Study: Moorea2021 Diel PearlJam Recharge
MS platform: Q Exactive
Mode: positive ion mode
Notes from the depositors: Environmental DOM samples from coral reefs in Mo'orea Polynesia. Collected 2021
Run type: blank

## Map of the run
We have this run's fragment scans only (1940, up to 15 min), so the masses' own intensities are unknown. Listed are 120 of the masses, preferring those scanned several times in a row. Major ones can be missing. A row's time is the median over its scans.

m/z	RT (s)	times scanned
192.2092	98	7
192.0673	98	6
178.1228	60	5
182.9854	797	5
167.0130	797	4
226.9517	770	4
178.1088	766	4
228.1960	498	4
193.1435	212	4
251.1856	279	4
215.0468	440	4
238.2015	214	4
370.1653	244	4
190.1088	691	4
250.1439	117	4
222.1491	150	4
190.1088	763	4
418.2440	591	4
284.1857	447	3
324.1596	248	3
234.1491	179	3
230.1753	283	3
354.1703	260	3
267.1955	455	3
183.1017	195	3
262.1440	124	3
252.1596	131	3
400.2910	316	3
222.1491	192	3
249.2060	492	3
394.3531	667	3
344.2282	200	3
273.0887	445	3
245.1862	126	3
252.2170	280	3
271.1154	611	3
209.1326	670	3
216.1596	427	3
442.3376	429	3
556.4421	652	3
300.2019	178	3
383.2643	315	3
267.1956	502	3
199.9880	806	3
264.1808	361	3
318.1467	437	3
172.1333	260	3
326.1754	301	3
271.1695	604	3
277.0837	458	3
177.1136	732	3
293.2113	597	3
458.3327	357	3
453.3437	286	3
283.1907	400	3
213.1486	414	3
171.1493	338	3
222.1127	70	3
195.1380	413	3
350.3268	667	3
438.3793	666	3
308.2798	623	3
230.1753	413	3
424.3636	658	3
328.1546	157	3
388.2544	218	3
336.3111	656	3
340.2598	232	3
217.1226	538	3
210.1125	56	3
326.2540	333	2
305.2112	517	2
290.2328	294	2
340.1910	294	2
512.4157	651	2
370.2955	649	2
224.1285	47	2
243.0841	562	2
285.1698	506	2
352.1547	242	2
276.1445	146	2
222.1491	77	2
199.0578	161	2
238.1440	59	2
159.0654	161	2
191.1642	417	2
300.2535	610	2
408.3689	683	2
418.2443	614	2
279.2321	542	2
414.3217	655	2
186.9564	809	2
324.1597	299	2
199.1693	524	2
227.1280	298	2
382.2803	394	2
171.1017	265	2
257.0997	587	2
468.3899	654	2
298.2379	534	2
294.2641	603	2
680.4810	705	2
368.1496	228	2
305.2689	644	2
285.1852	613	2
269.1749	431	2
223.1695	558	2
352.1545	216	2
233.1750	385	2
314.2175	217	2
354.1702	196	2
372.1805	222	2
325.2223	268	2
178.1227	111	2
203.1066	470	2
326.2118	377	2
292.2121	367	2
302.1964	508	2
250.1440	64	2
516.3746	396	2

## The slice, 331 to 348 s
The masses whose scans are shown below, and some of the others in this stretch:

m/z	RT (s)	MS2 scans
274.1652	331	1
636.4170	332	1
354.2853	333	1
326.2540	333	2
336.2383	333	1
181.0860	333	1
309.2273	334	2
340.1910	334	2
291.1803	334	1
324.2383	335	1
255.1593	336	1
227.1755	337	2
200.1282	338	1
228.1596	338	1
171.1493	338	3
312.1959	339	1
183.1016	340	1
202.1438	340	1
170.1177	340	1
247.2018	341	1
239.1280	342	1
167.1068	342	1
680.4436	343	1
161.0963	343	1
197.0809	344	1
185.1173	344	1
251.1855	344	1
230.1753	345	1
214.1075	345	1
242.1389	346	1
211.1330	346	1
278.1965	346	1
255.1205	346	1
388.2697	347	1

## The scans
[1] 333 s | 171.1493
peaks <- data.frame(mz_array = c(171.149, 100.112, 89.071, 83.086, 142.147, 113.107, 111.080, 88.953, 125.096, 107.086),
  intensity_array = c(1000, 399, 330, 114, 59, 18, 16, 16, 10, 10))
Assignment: Fragment formulas: 100.112 C6H14N+, 89.071 C3H9N2O+, 83.086 C6H11+. Ion C9H19N2O+, likely [M+H]+ of C9H18N2O; structure open. Estimated probability 0.96.
Structure candidates for C9H18N2O [M+H]+, most likely first: 1-Cyclohexyl-3-ethylurea, CCNC(=O)NC1CCCCC1 (0.23) | 2-amino-N-cyclohexylpropanamide, CC(N)C(=O)NC1CCCCC1 (0.07) | none of these (0.70)

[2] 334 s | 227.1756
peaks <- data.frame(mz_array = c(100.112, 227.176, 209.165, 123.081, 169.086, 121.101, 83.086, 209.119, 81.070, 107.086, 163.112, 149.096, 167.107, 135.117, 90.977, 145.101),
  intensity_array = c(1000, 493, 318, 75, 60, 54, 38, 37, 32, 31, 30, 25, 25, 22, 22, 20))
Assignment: Composition C12H23N2O2+; not identified further. Estimated probability 1.00.

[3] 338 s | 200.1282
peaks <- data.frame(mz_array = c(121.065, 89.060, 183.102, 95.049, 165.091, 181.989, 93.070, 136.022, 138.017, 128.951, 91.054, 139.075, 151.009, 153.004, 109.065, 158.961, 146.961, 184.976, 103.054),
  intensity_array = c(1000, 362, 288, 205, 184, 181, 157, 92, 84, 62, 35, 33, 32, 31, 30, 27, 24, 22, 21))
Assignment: Assigned product ions: 183.102 C10H15O3+, 165.091 C10H13O2+, 121.065 C8H9O+, 95.049 C6H7O+, 93.070 C7H9+, 89.060 C4H9O2+. Composition C10H18NO3+; not identified further. Estimated probability 1.00.

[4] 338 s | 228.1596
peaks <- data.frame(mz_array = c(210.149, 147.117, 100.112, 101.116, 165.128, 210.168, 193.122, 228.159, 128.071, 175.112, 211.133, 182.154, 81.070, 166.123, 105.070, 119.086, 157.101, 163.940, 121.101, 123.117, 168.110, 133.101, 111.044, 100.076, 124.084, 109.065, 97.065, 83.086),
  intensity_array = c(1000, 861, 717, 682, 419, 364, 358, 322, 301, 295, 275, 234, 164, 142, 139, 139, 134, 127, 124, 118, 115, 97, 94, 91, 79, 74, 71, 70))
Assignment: Fragment formulas: 210.149 C12H20NO2+, 147.117 C11H15+. Composition C12H22NO3+; not identified further. Estimated probability 1.00.

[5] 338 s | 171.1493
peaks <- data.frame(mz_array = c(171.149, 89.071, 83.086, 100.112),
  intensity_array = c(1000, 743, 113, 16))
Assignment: Peaks explained: 89.071 C3H9N2O+, 83.086 C6H11+. Ion C9H19N2O+, likely [M+H]+ of C9H18N2O; structure open. Estimated probability 0.94.
Structure candidates for C9H18N2O [M+H]+, most likely first: 2-amino-N-cyclohexylpropanamide, CC(N)C(=O)NC1CCCCC1 (0.08) | 2-(methylamino)-N-(1-methylcyclopentyl)acetamide, CNCC(=O)NC1(C)CCCC1 (0.04) | 1-Cyclohexyl-3-ethylurea, CCNC(=O)NC1CCCCC1 (0.04) | none of these (0.84)

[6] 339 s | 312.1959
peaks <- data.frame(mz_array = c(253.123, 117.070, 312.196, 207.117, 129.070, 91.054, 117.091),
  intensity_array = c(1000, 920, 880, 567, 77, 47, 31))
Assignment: Assigned ions: 253.123 C17H17O2+, 207.117 C16H15+, 129.070 C10H9+, 117.070 C9H9+. Ion C20H26NO2+, likely [M]+ of C20H26NO2; structure open. Estimated probability 0.80.

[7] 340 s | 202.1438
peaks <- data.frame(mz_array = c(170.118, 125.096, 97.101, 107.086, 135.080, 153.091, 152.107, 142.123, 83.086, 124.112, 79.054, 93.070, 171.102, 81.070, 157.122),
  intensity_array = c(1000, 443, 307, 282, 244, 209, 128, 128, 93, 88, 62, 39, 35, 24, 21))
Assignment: Fragments: 170.118 C9H16NO2+, 125.096 C8H13O+. Composition C10H20NO3+; not identified further. Estimated probability 1.00. Likely class: Fatty Acyls.

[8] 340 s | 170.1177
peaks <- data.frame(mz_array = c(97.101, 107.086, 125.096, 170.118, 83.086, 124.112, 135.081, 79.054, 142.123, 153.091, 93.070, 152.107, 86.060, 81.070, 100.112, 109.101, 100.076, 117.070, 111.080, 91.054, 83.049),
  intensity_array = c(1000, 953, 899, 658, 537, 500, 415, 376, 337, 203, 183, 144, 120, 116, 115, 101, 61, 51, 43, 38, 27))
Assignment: Fragments: 107.086 C8H11+, 97.101 C7H13+. Composition C9H16NO2+; not identified further. Possibly formed in the source. Estimated probability 1.00.

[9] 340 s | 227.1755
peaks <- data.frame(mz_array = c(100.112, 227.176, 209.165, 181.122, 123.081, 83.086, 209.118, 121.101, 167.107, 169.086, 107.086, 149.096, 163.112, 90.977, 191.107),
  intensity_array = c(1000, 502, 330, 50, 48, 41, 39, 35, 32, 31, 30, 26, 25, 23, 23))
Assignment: Assigned ions: 209.165 C12H21N2O+, 100.112 C6H14N+. Composition C12H23N2O2+; not identified further. Estimated probability 1.00.

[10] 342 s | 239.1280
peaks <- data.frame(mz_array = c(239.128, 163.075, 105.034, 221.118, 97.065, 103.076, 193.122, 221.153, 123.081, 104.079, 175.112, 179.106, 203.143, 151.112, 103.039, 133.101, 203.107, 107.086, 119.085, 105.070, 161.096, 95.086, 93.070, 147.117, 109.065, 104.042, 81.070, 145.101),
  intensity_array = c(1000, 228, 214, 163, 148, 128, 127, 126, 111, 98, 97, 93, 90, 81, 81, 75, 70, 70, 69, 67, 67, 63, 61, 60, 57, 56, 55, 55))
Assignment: Fragment formulas: 163.075 C10H11O2+, 105.034 C7H5O+. Ion C13H19O4+, likely [M+H]+ of C13H18O4; structure open. Estimated probability 0.84.

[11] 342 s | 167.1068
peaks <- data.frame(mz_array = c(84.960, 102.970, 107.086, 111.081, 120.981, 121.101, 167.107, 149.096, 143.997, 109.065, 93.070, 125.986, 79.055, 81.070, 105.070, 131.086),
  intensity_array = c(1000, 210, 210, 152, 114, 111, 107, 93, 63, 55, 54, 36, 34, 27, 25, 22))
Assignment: Mass differences fit CH2O2 to 121.101, C2H4O2 to 107.086. Assigned product ions: 121.101 C9H13+, 111.081 C7H11O+, 107.086 C8H11+. Ion C10H15O2+, likely [M+H]+ of C10H14O2; structure open. Much of the strong signal is not assigned to this ion.

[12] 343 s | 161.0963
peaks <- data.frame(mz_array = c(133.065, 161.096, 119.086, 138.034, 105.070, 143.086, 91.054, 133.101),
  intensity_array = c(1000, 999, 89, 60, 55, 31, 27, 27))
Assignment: Assigned product ions: 133.065 C9H9O+, 119.086 C9H11+. Composition C11H13O+; not identified further. Estimated probability 1.00.

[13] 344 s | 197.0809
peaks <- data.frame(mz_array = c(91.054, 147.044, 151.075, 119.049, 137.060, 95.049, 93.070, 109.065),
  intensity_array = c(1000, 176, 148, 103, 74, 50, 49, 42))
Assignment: Peaks explained: 147.044 C9H7O2+, 91.054 C7H7+. Ion C10H13O4+, likely [M+H]+ of C10H12O4; structure open. Estimated probability 0.81.

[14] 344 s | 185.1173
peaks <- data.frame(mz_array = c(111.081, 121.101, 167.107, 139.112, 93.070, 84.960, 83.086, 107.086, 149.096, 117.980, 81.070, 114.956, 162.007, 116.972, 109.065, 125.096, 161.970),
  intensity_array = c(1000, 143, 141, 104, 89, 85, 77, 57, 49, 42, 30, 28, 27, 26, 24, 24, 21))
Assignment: Assigned ions: 167.107 C10H15O2+, 139.112 C9H15O+, 121.101 C9H13+, 111.081 C7H11O+. Composition C10H17O3+; not identified further. Estimated probability 1.00.

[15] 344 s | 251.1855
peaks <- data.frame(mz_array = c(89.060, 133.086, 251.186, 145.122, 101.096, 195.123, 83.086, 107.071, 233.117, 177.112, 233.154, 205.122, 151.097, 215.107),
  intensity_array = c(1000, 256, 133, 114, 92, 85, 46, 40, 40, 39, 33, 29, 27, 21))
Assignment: Assigned product ions: 145.122 C8H17O2+, 133.086 C6H13O3+, 89.060 C4H9O2+. C12H26O5, [M+H]+: Tetraethyleneglycol monobutyl ether or an isomer (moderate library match). CCCCOCCOCCOCCOCCO

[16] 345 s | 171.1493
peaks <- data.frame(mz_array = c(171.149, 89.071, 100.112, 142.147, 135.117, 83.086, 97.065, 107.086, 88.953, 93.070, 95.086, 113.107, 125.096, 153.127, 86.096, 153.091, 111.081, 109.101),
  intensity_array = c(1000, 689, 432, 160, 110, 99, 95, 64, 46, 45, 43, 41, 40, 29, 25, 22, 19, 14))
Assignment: Fragments: 100.112 C6H14N+, 97.065 C6H9O+, 89.071 C3H9N2O+, 83.086 C6H11+. Ion C9H19N2O+, likely [M+H]+ of C9H18N2O; structure open. Estimated probability 0.95.

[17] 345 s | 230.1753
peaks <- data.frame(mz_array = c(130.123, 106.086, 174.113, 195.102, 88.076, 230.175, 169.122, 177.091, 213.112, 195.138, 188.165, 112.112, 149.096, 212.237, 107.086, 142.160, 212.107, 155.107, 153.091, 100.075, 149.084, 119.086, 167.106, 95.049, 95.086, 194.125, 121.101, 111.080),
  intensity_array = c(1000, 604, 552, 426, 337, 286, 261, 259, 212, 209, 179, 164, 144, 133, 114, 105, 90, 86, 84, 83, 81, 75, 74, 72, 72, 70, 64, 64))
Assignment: Assigned ions: 174.113 C8H16NO3+, 130.123 C7H16NO+, 106.086 C4H12NO2+, 88.076 C4H10NO+. Composition C12H24NO3+; not identified further. Estimated probability 1.00.
Structure candidates for C12H23NO3 [M+H]+, most likely first: Icaridin, CCC(C)OC(=O)N1CCCCC1CCO (0.35) | none of these (0.65)

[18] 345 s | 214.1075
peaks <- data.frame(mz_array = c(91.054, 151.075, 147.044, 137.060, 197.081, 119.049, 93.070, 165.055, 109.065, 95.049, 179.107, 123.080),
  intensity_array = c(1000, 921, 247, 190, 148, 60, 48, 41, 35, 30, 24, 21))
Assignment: Elutes with scan 13, and together they fit one molecule, C10H12O4, as [M+H]+ there and [M+NH4]+ here. The ion is then C10H16NO4+.

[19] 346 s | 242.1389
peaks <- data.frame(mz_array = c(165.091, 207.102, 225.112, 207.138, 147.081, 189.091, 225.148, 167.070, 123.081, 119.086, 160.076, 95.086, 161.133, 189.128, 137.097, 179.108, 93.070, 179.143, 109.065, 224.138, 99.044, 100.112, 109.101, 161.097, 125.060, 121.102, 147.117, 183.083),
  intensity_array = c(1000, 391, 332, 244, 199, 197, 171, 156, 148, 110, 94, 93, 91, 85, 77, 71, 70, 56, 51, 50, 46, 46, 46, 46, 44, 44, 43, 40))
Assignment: Assigned ions: 207.102 C12H15O3+, 165.091 C10H13O2+. Composition C12H20NO4+; not identified further. Estimated probability 1.00.

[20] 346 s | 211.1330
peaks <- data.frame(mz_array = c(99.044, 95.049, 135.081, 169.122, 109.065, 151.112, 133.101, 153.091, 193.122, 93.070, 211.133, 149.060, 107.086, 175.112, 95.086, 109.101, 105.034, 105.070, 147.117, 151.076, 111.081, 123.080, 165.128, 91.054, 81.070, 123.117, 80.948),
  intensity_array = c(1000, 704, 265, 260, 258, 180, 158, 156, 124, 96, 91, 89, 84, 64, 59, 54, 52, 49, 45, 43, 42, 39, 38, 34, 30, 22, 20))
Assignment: Fragment formulas: 135.081 C9H11O+, 99.044 C5H7O2+, 95.049 C6H7O+. Composition C12H19O3+; not identified further. Estimated probability 1.00.

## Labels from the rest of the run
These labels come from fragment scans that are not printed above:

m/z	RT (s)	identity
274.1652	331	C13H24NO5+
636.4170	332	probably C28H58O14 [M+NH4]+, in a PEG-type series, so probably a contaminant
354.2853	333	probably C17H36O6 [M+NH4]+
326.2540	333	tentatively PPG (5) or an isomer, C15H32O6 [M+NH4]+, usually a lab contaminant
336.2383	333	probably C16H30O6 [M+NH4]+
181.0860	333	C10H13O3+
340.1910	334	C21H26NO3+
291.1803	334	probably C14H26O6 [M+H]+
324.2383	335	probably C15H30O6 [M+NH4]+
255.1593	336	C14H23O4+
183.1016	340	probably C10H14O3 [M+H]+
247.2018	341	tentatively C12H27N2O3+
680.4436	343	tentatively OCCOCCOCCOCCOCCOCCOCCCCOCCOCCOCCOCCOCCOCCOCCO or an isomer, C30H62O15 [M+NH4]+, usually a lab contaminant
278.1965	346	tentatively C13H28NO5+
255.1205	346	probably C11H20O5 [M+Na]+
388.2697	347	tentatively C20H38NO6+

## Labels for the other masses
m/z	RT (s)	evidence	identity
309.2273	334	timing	probably [M+H]+ of the molecule that gives 326.2540 (tentatively PPG (5) or an isomer), usually a lab contaminant
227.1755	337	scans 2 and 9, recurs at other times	C12H23N2O2+ (perhaps background, or a peak's tail)
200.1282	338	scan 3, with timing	probably [M+NH4]+ of the molecule that gives 183.1016 (C10H14O3)
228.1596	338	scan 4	C12H22NO3+
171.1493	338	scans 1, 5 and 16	probably C9H18N2O [M+H]+
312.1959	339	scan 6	probably C20H26NO2 [M]+
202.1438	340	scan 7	C10H20NO3+
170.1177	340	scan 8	C9H16NO2+
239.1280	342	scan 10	probably C13H18O4 [M+H]+
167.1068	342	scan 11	probably C10H14O2 [M+H]+ (the spectrum may be mixed)
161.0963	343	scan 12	C11H13O+
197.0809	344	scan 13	probably C10H12O4 [M+H]+
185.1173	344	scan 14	C10H17O3+
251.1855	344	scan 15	tentatively Tetraethyleneglycol monobutyl ether or an isomer, C12H26O5 [M+H]+, usually a lab contaminant
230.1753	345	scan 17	C12H24NO3+
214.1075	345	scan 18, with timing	probably [M+NH4]+ of the molecule that gives 197.0809 (C10H12O4)
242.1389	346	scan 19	C12H20NO4+
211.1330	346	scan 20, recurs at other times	C12H19O3+ (perhaps background, or a peak's tail)

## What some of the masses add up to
- At 333 s, 2 masses probably come from one molecule, tentatively PPG (5) or an isomer (C15H32O6), usually a lab contaminant: 326.2540 [M+NH4]+ and 309.2273 [M+H]+.
- At 340 s, 2 masses probably come from one molecule, C10H14O3: 183.1016 [M+H]+ and 200.1282 [M+NH4]+.
- At 344 s, 2 masses probably come from one molecule, C10H12O4: 197.0809 [M+H]+ and 214.1075 [M+NH4]+.